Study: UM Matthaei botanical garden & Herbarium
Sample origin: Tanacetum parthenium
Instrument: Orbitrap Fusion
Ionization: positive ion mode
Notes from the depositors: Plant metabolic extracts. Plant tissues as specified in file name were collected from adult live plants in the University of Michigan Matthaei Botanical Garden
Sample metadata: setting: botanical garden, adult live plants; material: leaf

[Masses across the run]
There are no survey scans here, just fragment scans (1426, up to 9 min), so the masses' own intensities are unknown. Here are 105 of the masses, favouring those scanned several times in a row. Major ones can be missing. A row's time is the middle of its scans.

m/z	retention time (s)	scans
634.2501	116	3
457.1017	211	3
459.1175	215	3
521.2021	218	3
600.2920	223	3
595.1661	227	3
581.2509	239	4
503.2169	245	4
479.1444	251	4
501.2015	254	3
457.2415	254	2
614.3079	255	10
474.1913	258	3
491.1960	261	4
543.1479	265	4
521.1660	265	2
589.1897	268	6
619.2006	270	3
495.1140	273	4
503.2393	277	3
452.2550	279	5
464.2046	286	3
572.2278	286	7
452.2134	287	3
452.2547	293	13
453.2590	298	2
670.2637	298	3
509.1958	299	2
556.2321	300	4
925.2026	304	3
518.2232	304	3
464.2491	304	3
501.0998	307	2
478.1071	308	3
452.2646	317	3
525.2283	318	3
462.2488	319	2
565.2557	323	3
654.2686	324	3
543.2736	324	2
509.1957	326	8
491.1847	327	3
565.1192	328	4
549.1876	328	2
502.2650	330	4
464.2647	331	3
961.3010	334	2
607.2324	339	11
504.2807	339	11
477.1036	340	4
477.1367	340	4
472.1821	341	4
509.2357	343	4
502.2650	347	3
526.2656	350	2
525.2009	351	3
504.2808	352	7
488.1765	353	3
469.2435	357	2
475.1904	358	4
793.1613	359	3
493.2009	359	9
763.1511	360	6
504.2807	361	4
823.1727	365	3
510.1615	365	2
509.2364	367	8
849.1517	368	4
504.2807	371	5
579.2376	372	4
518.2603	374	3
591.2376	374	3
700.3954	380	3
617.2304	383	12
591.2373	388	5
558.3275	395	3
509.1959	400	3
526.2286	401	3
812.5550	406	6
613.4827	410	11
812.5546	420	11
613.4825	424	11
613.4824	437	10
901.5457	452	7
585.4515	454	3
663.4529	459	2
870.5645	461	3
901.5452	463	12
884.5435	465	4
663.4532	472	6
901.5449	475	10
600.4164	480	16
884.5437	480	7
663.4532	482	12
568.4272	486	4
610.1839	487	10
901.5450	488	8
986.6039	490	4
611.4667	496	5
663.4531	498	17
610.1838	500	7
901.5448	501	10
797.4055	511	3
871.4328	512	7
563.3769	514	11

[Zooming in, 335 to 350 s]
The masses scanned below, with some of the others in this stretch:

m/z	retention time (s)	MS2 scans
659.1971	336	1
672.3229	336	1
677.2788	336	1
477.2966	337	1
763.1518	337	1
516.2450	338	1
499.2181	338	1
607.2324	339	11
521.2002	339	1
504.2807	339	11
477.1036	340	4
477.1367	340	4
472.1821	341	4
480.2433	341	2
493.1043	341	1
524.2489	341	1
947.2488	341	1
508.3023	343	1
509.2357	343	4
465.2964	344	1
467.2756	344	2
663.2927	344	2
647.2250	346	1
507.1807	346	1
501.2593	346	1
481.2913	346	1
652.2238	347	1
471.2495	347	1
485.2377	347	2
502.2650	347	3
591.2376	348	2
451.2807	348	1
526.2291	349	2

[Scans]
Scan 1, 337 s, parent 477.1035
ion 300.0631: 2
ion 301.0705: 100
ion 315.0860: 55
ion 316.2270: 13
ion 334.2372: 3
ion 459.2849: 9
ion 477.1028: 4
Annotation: [M+H]+ of C22H20O12; a weak lead is 6-O-Methylscutellarin, COc1c(OC2OC(C(=O)O)C(O)C(O)C2O)cc2oc(-c3ccc(O)cc3)cc(=O)c2c1O or something close to it.
Structure candidates for C22H20O12 [M+H]+, most likely first: 6-O-Methylscutellarin, COc1c(OC2OC(C(=O)O)C(O)C(O)C2O)cc2oc(-c3ccc(O)cc3)cc(=O)c2c1O 0.14 | COc1ccc(-c2cc(=O)c3c(O)cc(O)cc3o2)cc1OC1OC(C(=O)O)C(O)C(O)C1O 0.07 | Diosmetin 7-glucuronide, COc1ccc(-c2cc(=O)c3c(O)cc(OC4OC(C(=O)O)C(O)C(O)C4O)cc3o2)cc1O 0.06 | COc1ccc(-c2cc(=O)c3c(O)c(O)c(OC4OC(C(=O)O)C(O)C(O)C4O)cc3o2)cc1 0.06 | Chrysoeriol glucuronide, COc1cc(-c2cc(=O)c3c(O)cc(OC4OC(C(=O)O)C(O)C(O)C4O)cc3o2)ccc1O 0.03 | other 0.64
Peaks: m/z 301.0705 C16H13O6+ | m/z 315.0860 C17H15O6+ | m/z 477.1028 precursor

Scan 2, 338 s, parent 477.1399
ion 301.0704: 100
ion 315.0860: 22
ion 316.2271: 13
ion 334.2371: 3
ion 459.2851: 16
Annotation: Ion formula C23H25O11+; adduct and structure open.
Structure candidates for C23H24O11 [M+H]+, most likely first: COc1c(OC2OC(CO)C(OC)C(O)C2O)cc2oc(-c3ccc(O)cc3)cc(=O)c2c1O 0.14 | COc1cc2oc(-c3ccc(O)cc3)cc(=O)c2c(OC2OC(CO)C(O)C(O)C2O)c1OC 0.05 | other 0.81
Peaks: m/z 301.0704 C16H13O6+ | m/z 315.0860 C17H15O6+

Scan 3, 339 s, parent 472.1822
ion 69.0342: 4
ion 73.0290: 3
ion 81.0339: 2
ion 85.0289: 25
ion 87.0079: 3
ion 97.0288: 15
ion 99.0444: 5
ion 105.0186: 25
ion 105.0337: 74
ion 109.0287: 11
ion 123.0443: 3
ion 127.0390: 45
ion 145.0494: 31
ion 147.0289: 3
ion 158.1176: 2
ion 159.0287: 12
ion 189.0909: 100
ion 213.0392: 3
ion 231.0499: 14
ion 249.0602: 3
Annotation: Likely formula C21H26O11 ([M+NH4]+, ion C21H30NO11+).
Peaks: m/z 69.0342 C4H5O+ | m/z 85.0289 C4H5O2+ | m/z 97.0288 C5H5O2+ | m/z 99.0444 C5H7O2+ | m/z 105.0186 C3H5O4+ | m/z 105.0337 C7H5O+ | m/z 109.0287 C6H5O2+ | m/z 127.0390 C6H7O3+ | m/z 145.0494 C6H9O4+ | m/z 159.0287 C6H7O5+ | m/z 189.0909 C12H13O2+ | m/z 231.0499 C9H11O7+

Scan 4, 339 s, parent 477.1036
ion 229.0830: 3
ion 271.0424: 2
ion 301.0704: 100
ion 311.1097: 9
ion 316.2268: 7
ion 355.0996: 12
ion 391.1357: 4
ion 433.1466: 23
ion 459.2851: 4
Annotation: [M+H]+ of C22H20O12; a weak lead is 6-O-Methylscutellarin, COc1c(OC2OC(C(=O)O)C(O)C(O)C2O)cc2oc(-c3ccc(O)cc3)cc(=O)c2c1O or something close to it. A better scan would help confirm this.
Structure candidates for C22H20O12 [M+H]+, most likely first: 6-O-Methylscutellarin, COc1c(OC2OC(C(=O)O)C(O)C(O)C2O)cc2oc(-c3ccc(O)cc3)cc(=O)c2c1O 0.11 | COc1ccc(-c2cc(=O)c3c(O)cc(O)cc3o2)cc1OC1OC(C(=O)O)C(O)C(O)C1O 0.06 | Diosmetin 7-glucuronide, COc1ccc(-c2cc(=O)c3c(O)cc(OC4OC(C(=O)O)C(O)C(O)C4O)cc3o2)cc1O 0.05 | COc1ccc(-c2cc(=O)c3c(O)c(O)c(OC4OC(C(=O)O)C(O)C(O)C4O)cc3o2)cc1 0.05 | Chrysoeriol glucuronide, COc1cc(-c2cc(=O)c3c(O)cc(OC4OC(C(=O)O)C(O)C(O)C4O)cc3o2)ccc1O 0.03 | other 0.70
Peaks: m/z 301.0704 C16H13O6+

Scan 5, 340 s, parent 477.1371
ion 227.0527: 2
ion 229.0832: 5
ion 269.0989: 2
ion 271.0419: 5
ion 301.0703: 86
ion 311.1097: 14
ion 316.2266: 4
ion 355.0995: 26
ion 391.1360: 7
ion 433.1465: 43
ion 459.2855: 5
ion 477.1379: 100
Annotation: Comes out with scan 3, and together they fit one molecule, C21H26O11, as [M+NH4]+ there and [M+Na]+ here. That would make the ion C21H26NaO11+.
Structure candidates for C21H26O11 [M+Na]+, most likely first: CC(=CCOC(=O)c1ccccc1)COC1OC(COC(=O)CC(=O)O)C(O)C(O)C1O (in silico) 0.14 | other 0.86
Peaks: m/z 229.0832 C12H14NaO3+ | m/z 271.0419 C9H12NaO8+ | m/z 301.0703 C16H13O6+ | m/z 311.1097 C13H20NaO7+ | m/z 355.0995 C14H20NaO9+ | m/z 391.1360 C18H24NaO8+ (loss of C3H2O3) | m/z 433.1465 C20H26NaO9+ (loss of CO2) | m/z 477.1379 precursor

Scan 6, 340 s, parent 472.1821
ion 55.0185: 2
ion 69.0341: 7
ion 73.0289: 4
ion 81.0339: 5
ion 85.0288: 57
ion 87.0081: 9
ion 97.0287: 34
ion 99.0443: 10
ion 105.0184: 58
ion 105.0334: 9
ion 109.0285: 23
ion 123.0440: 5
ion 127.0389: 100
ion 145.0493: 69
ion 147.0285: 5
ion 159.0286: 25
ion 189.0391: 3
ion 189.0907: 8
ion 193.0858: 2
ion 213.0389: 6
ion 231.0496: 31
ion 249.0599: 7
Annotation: Likely formula C21H26O11 ([M+NH4]+, ion C21H30NO11+).
Peaks: m/z 69.0341 C4H5O+ | m/z 81.0339 C5H5O+ | m/z 85.0288 C4H5O2+ | m/z 87.0081 C3H3O3+ | m/z 97.0287 C5H5O2+ | m/z 99.0443 C5H7O2+ | m/z 105.0184 C3H5O4+ | m/z 105.0334 C7H5O+ | m/z 109.0285 C6H5O2+ | m/z 123.0440 C7H7O2+ | m/z 127.0389 C6H7O3+ | m/z 145.0493 C6H9O4+ | m/z 147.0285 C5H7O5+ | m/z 159.0286 C6H7O5+ | m/z 189.0907 C12H13O2+ | m/z 213.0389 C9H9O6+ | m/z 231.0496 C9H11O7+ | m/z 249.0599 C9H13O8+

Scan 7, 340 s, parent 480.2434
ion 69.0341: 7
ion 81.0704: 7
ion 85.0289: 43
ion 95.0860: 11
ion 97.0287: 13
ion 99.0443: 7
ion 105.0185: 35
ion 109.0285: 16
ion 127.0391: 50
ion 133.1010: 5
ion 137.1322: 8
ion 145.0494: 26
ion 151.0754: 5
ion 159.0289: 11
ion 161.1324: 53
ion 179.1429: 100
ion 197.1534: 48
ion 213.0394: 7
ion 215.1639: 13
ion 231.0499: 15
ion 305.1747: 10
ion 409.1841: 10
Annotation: Likely formula C21H34O11 ([M+NH4]+, ion C21H38NO11+).
Peaks: m/z 69.0341 C4H5O+ | m/z 81.0704 C6H9+ | m/z 85.0289 C4H5O2+ | m/z 95.0860 C7H11+ | m/z 97.0287 C5H5O2+ | m/z 99.0443 C5H7O2+ | m/z 105.0185 C3H5O4+ | m/z 109.0285 C6H5O2+ | m/z 127.0391 C6H7O3+ | m/z 133.1010 C10H13+ | m/z 137.1322 C10H17+ | m/z 145.0494 C6H9O4+ | m/z 151.0754 C9H11O2+ | m/z 159.0289 C6H7O5+ | m/z 161.1324 C12H17+ | m/z 179.1429 C12H19O+ | m/z 197.1534 C12H21O2+ | m/z 213.0394 C9H9O6+ | m/z 215.1639 C12H23O3+ | m/z 231.0499 C9H11O7+ | m/z 305.1747 C18H25O4+ | m/z 409.1841 C21H29O8+

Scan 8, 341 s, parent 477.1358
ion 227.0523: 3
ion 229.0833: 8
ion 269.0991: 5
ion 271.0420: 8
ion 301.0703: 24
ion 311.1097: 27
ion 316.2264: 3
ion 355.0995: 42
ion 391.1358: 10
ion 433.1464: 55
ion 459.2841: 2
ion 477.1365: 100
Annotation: Comes out with scan 3, and the two masses fit one molecule, C21H26O11, as [M+NH4]+ there and [M+Na]+ here. That would make the ion C21H26NaO11+.
Structure candidates for C21H26O11 [M+Na]+, most likely first: CC(=CCOC(=O)c1ccccc1)COC1OC(COC(=O)CC(=O)O)C(O)C(O)C1O (in silico) 0.15 | other 0.85
Peaks: m/z 227.0523 C8H12NaO6+ | m/z 229.0833 C12H14NaO3+ | m/z 269.0991 C11H18NaO6+ | m/z 271.0420 C9H12NaO8+ | m/z 301.0703 C16H13O6+ | m/z 311.1097 C13H20NaO7+ | m/z 355.0995 C14H20NaO9+ | m/z 391.1358 C18H24NaO8+ (loss of C3H2O3) | m/z 433.1464 C20H26NaO9+ (loss of CO2) | m/z 477.1365 precursor

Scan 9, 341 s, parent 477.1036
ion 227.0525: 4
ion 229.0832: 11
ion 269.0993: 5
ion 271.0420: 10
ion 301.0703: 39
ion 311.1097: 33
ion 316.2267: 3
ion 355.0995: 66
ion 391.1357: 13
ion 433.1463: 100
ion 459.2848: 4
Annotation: Best ion formula, uncertain: C22H21O12+. A better scan would help confirm this.

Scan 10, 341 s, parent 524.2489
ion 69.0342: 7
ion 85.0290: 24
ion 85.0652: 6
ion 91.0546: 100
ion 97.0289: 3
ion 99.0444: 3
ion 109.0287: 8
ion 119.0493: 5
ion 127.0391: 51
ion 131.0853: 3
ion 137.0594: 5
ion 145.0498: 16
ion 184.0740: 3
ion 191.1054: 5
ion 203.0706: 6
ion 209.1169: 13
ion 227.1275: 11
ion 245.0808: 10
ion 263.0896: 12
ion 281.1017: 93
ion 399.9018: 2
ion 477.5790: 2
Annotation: Best ion formula, uncertain: C24H39NNaO10+. Another ion of the same compound would help confirm this.
Peaks: m/z 69.0342 C4H5O+ | m/z 85.0290 C4H5O2+ | m/z 85.0652 C5H9O+ | m/z 91.0546 C7H7+ | m/z 109.0287 C6H5O2+ | m/z 119.0493 C8H7O+ | m/z 127.0391 C6H7O3+ | m/z 137.0594 C8H9O2+ | m/z 145.0498 C6H9O4+ | m/z 191.1054 C10H16NaO2+ | m/z 203.0706 C12H11O3+ | m/z 209.1169 C12H17O3+ | m/z 227.1275 C12H19O4+ | m/z 245.0808 C14H13O4+ | m/z 263.0896 C12H16NaO5+ | m/z 281.1017 C14H17O6+

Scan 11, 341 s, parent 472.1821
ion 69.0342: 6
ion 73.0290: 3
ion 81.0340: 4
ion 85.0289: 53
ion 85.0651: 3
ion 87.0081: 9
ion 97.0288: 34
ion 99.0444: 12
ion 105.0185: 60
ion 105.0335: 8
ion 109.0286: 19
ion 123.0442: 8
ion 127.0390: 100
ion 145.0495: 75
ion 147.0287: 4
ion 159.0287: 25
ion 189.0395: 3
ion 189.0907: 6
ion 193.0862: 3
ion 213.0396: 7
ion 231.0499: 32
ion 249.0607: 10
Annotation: Likely formula C21H26O11 ([M+NH4]+, ion C21H30NO11+).
Peaks: m/z 69.0342 C4H5O+ | m/z 81.0340 C5H5O+ | m/z 85.0289 C4H5O2+ | m/z 87.0081 C3H3O3+ | m/z 97.0288 C5H5O2+ | m/z 99.0444 C5H7O2+ | m/z 105.0185 C3H5O4+ | m/z 105.0335 C7H5O+ | m/z 109.0286 C6H5O2+ | m/z 123.0442 C7H7O2+ | m/z 127.0390 C6H7O3+ | m/z 145.0495 C6H9O4+ | m/z 147.0287 C5H7O5+ | m/z 159.0287 C6H7O5+ | m/z 189.0907 C12H13O2+ | m/z 213.0396 C9H9O6+ | m/z 231.0499 C9H11O7+ | m/z 249.0607 C9H13O8+

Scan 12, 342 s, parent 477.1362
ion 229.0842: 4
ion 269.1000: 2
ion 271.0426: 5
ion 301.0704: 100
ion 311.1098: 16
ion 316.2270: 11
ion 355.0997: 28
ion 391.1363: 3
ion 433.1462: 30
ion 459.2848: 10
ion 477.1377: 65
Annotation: Elutes with scan 3, and together they fit one molecule, C21H26O11, as [M+NH4]+ there and [M+Na]+ here. That would make the ion C21H26NaO11+.
Structure candidates for C21H26O11 [M+Na]+, most likely first: CC(=CCOC(=O)c1ccccc1)COC1OC(COC(=O)CC(=O)O)C(O)C(O)C1O (in silico) 0.14 | other 0.86
Peaks: m/z 229.0842 C12H14NaO3+ | m/z 271.0426 C9H12NaO8+ | m/z 301.0704 C16H13O6+ | m/z 311.1098 C13H20NaO7+ | m/z 355.0997 C14H20NaO9+ | m/z 433.1462 C20H26NaO9+ (loss of CO2) | m/z 477.1377 precursor

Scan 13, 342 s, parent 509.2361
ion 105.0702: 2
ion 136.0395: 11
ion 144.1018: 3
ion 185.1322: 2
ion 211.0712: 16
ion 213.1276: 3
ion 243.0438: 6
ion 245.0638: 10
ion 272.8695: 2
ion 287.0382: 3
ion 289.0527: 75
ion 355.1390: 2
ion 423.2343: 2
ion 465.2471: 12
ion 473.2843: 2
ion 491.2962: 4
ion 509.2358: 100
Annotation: Best ion formula, uncertain: C24H38NaO10+.
Peaks: m/z 213.1276 C15H17O+ | m/z 245.0638 C8H14NaO7+ | m/z 289.0527 C9H14NaO9+ | m/z 465.2471 C23H38NaO8+ (loss of CO2) | m/z 509.2358 precursor

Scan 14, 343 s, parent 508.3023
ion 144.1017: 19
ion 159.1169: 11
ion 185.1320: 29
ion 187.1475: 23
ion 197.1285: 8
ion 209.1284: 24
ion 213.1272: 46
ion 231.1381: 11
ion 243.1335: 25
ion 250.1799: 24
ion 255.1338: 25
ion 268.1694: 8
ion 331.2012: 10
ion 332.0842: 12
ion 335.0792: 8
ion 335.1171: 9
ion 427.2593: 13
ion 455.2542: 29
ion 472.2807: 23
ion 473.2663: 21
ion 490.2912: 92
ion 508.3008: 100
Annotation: Best ion formula, uncertain: C26H42N3O7+.
Peaks: m/z 144.1017 C7H14NO2+ | m/z 159.1169 C12H15+ | m/z 185.1320 C14H17+ | m/z 187.1475 C14H19+ | m/z 197.1285 C10H17N2O2+ | m/z 209.1284 C11H17N2O2+ | m/z 213.1272 C15H17O+ | m/z 231.1381 C15H19O2+ | m/z 243.1335 C11H19N2O4+ | m/z 250.1799 C15H24NO2+ | m/z 255.1338 C12H19N2O4+ | m/z 268.1694 C18H22NO+ | m/z 331.2012 C19H27N2O3+ | m/z 427.2593 C25H35N2O4+ | m/z 455.2542 C26H35N2O5+ (loss of 2 H2O + NH3) | m/z 472.2807 C26H38N3O5+ (loss of 2 H2O) | m/z 473.2663 C26H37N2O6+ (loss of H2O + NH3) | m/z 490.2912 C26H40N3O6+ (loss of H2O) | m/z 508.3008 precursor

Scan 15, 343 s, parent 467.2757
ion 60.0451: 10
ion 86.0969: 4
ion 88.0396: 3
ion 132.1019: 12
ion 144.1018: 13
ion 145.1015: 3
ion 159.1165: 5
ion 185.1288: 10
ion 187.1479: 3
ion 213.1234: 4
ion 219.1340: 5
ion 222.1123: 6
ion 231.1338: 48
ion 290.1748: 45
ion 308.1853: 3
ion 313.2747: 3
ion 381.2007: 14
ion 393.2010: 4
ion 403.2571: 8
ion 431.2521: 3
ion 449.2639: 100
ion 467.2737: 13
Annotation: Likely formula C24H38N2O7 ([M+H]+, ion C24H39N2O7+).
Peaks: m/z 60.0451 C2H6NO+ | m/z 132.1019 C6H14NO2+ | m/z 144.1018 C7H14NO2+ | m/z 159.1165 C12H15+ | m/z 185.1288 C9H17N2O2+ | m/z 213.1234 C10H17N2O3+ | m/z 219.1340 C9H19N2O4+ | m/z 222.1123 C12H16NO3+ | m/z 231.1338 C10H19N2O4+ | m/z 290.1748 C17H24NO3+ | m/z 381.2007 C19H29N2O6+ (loss of C5H10O) | m/z 393.2010 C20H29N2O6+ (loss of C4H10O) | m/z 449.2639 C24H37N2O6+ (loss of H2O) | m/z 467.2737 precursor

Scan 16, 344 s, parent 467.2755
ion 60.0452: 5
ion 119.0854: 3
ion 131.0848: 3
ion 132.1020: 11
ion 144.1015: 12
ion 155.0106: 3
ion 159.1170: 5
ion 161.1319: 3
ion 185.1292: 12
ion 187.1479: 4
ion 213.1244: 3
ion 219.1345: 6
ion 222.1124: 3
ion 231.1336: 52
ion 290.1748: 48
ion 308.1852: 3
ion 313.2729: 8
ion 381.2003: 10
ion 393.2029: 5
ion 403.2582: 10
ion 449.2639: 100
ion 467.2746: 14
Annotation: Likely formula C24H38N2O7 ([M+H]+, ion C24H39N2O7+).
Peaks: m/z 60.0452 C2H6NO+ | m/z 132.1020 C6H14NO2+ | m/z 144.1015 C7H14NO2+ | m/z 159.1170 C12H15+ | m/z 185.1292 C9H17N2O2+ | m/z 219.1345 C9H19N2O4+ | m/z 231.1336 C10H19N2O4+ | m/z 290.1748 C17H24NO3+ | m/z 393.2029 C20H29N2O6+ (loss of C4H10O) | m/z 403.2582 C23H35N2O4+ (loss of CH2O2 + H2O) | m/z 449.2639 C24H37N2O6+ (loss of H2O) | m/z 467.2746 precursor

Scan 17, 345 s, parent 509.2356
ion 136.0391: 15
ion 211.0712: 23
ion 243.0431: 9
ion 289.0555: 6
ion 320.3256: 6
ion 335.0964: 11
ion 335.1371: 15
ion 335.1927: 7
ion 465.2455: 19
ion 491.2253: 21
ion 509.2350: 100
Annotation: Best ion formula, uncertain: C24H38NaO10+. A better scan would help confirm this.

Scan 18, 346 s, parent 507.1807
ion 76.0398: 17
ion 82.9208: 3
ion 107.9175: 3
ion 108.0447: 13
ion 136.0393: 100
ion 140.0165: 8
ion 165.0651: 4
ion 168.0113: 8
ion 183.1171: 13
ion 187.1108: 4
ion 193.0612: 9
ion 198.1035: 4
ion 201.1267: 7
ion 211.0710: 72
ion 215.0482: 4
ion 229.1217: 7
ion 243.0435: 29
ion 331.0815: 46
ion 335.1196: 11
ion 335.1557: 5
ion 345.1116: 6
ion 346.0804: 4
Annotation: Comes out with scan 7, and together they fit one molecule, C21H34O11, as [M+NH4]+ there and [M+2Na-H]+ here. Going by this scan only: Low-mass fragments fit 108.0447 C6H6NO+, 76.0398 C2H6NO2+.

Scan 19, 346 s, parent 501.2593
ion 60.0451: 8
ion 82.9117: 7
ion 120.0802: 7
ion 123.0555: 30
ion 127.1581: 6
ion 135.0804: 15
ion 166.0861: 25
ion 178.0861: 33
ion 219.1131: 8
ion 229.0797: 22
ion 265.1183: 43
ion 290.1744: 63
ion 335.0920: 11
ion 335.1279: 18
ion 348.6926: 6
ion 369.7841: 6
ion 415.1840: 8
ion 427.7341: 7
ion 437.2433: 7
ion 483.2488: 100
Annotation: Best ion formula, uncertain: C27H37N2O7+.
Peaks: m/z 60.0451 C2H6NO+ | m/z 120.0802 C8H10N+ | m/z 123.0555 C6H7N2O+ | m/z 135.0804 C9H11O+ | m/z 166.0861 C9H12NO2+ | m/z 178.0861 C10H12NO2+ | m/z 219.1131 C12H15N2O2+ | m/z 265.1183 C13H17N2O4+ | m/z 290.1744 C17H24NO3+ | m/z 437.2433 C26H33N2O4+ (loss of CH2O2 + H2O) | m/z 483.2488 C27H35N2O6+ (loss of H2O)

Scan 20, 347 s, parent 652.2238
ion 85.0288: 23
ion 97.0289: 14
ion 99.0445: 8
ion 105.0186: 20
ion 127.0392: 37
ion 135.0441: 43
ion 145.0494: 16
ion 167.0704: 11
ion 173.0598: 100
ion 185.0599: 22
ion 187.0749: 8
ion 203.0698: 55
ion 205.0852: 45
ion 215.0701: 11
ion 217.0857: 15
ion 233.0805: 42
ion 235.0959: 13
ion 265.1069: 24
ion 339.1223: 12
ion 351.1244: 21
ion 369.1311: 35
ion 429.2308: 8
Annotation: Best ion formula, uncertain: C30H38NO15+.
Peaks: m/z 85.0288 C4H5O2+ | m/z 97.0289 C5H5O2+ | m/z 99.0445 C5H7O2+ | m/z 105.0186 C3H5O4+ | m/z 127.0392 C6H7O3+ | m/z 135.0441 C8H7O2+ | m/z 145.0494 C6H9O4+ | m/z 167.0704 C9H11O3+ | m/z 173.0598 C11H9O2+ | m/z 185.0599 C12H9O2+ | m/z 187.0749 C12H11O2+ | m/z 203.0698 C12H11O3+ | m/z 205.0852 C12H13O3+ | m/z 215.0701 C13H11O3+ | m/z 217.0857 C13H13O3+ | m/z 233.0805 C13H13O4+ | m/z 235.0959 C13H15O4+ | m/z 265.1069 C14H17O5+ | m/z 339.1223 C20H19O5+ | m/z 351.1244 C21H19O5+

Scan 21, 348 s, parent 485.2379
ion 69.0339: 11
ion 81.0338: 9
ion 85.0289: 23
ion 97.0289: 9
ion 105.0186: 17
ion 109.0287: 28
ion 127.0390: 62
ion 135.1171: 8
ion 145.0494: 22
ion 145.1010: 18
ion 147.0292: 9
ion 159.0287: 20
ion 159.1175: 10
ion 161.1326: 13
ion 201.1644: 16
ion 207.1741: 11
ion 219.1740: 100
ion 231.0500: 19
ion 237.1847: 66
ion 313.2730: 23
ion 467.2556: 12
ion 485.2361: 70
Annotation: Likely formula C24H36O10 ([M+H]+, ion C24H37O10+).
Peaks: m/z 69.0339 C4H5O+ | m/z 81.0338 C5H5O+ | m/z 85.0289 C4H5O2+ | m/z 97.0289 C5H5O2+ | m/z 105.0186 C3H5O4+ | m/z 109.0287 C6H5O2+ | m/z 127.0390 C6H7O3+ | m/z 135.1171 C10H15+ | m/z 145.0494 C6H9O4+ | m/z 145.1010 C11H13+ | m/z 147.0292 C5H7O5+ | m/z 159.0287 C6H7O5+ | m/z 159.1175 C12H15+ | m/z 161.1326 C12H17+ | m/z 201.1644 C15H21+ | m/z 207.1741 C14H23O+ | m/z 219.1740 C15H23O+ | m/z 231.0500 C9H11O7+ | m/z 237.1847 C15H25O2+ | m/z 485.2361 precursor

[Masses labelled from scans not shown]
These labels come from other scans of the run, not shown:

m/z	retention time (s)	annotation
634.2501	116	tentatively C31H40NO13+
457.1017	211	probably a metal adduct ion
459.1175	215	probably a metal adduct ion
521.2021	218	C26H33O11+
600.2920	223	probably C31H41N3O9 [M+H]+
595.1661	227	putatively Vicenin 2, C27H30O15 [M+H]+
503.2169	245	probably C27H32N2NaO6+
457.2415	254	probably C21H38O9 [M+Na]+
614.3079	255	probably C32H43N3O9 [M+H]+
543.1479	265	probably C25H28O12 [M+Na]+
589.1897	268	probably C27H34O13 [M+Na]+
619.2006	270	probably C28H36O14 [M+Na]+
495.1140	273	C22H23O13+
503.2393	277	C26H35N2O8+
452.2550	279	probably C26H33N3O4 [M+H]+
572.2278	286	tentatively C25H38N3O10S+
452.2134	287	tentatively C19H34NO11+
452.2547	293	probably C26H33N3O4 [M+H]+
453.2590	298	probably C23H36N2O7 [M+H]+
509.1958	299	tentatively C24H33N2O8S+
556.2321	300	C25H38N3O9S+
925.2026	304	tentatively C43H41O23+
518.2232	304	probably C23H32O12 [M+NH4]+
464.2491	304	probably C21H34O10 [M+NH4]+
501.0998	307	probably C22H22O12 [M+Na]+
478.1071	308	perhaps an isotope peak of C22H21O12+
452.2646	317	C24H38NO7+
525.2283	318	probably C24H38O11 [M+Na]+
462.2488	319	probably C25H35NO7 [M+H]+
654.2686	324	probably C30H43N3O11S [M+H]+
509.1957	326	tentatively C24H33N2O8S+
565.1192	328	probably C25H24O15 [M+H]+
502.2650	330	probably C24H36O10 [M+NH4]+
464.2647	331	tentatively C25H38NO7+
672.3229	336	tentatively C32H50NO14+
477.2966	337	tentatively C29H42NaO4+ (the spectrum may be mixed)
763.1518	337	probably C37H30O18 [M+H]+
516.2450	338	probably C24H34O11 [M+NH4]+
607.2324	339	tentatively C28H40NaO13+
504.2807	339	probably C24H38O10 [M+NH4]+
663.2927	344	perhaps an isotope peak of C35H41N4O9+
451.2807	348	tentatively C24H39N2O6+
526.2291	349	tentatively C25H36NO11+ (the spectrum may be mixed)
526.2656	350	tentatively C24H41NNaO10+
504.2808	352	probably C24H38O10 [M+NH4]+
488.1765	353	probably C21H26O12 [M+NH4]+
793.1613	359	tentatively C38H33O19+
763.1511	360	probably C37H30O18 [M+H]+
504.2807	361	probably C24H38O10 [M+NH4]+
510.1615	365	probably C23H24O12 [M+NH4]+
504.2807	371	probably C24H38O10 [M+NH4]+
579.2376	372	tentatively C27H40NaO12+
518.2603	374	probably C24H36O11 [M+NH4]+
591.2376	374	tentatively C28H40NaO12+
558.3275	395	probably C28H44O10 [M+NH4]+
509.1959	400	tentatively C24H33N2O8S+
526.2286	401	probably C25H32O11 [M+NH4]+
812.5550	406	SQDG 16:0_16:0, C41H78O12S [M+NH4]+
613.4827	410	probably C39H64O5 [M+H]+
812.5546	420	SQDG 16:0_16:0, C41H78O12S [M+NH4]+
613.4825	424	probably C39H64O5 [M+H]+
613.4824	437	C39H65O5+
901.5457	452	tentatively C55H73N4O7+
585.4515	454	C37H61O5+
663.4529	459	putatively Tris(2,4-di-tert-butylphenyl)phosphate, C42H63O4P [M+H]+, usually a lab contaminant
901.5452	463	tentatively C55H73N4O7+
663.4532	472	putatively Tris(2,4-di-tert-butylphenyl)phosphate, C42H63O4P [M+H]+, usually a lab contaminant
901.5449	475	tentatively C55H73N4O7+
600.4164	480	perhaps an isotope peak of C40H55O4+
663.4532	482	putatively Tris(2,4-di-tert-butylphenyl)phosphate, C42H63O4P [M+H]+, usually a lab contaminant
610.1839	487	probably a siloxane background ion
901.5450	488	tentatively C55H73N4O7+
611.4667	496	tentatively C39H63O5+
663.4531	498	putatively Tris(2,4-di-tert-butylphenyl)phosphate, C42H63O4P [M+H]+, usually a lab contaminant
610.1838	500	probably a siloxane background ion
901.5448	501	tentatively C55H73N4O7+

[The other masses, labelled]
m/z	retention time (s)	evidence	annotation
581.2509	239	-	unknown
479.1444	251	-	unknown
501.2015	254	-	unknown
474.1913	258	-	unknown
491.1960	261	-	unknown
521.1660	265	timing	probably [M+H]+ of the molecule that gives 543.1479 (C25H28O12)
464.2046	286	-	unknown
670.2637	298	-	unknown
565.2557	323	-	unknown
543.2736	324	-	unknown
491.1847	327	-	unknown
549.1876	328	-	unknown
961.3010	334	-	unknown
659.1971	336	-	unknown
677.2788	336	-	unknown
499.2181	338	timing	probably [M+H]+ of the molecule that gives 516.2450 (C24H34O11)
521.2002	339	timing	probably [M+Na]+ of the molecule that gives 516.2450 (C24H34O11)
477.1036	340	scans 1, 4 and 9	tentatively 6-O-Methylscutellarin or an isomer, C22H20O12 [M+H]+
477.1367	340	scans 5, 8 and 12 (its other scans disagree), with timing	probably [M+Na]+ of the molecule that gives 472.1821 (C21H26O11)
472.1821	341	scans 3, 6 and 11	probably C21H26O11 [M+NH4]+
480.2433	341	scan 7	probably C21H34O11 [M+NH4]+
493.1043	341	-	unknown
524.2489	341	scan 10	tentatively C24H39NNaO10+
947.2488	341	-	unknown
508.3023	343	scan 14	tentatively C26H42N3O7+
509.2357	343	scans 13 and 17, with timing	probably [M+Na]+ of the molecule that gives 504.2807 (C24H38O10)
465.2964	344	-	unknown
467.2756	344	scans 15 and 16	probably C24H38N2O7 [M+H]+
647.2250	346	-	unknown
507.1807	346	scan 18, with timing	probably [M+2Na-H]+ of the molecule that gives 480.2433 (C21H34O11)
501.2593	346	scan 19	tentatively C27H37N2O7+
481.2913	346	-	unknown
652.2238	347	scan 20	tentatively C30H38NO15+
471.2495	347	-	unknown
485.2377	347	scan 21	probably C24H36O10 [M+H]+
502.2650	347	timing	probably [M+NH4]+ of the molecule that gives 485.2377 (C24H36O10)
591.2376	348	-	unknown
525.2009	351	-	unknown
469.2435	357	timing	probably [M+H-H2O]+ of the molecule that gives 504.2807 (C24H38O10)
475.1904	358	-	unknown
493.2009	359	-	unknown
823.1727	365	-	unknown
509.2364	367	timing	probably [M+Na]+ of the molecule that gives 504.2807 (C24H38O10)
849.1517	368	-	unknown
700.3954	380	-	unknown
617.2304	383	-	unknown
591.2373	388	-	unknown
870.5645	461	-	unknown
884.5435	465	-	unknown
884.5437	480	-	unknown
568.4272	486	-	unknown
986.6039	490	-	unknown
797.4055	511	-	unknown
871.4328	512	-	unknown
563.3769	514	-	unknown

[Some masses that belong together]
- At 265 s, 2 masses probably come from one molecule, C25H28O12: 543.1479 [M+Na]+ and 521.1660 [M+H]+.
- At 338 s, 3 masses probably come from one molecule, C24H34O11: 516.2450 [M+NH4]+, 499.2181 [M+H]+ and 521.2002 [M+Na]+.
- At 339 s, 2 masses probably come from one molecule, C24H38O10: 504.2807 [M+NH4]+ and 509.2357 [M+Na]+.
- At 341 s, 2 masses probably come from one molecule, C21H26O11: 472.1821 [M+NH4]+ and 477.1367 [M+Na]+.
- At 341 s, 2 masses probably come from one molecule, C21H34O11: 480.2433 [M+NH4]+ and 507.1807 [M+2Na-H]+.
- At 347 s, 2 masses probably come from one molecule, C24H36O10: 485.2377 [M+H]+ and 502.2650 [M+NH4]+.
- At 361 s, 2 masses probably come from one molecule, C24H38O10: 504.2807 [M+NH4]+ and 469.2435 [M+H-H2O]+.
- At 371 s, 2 masses probably come from one molecule, C24H38O10: 504.2807 [M+NH4]+ and 509.2364 [M+Na]+.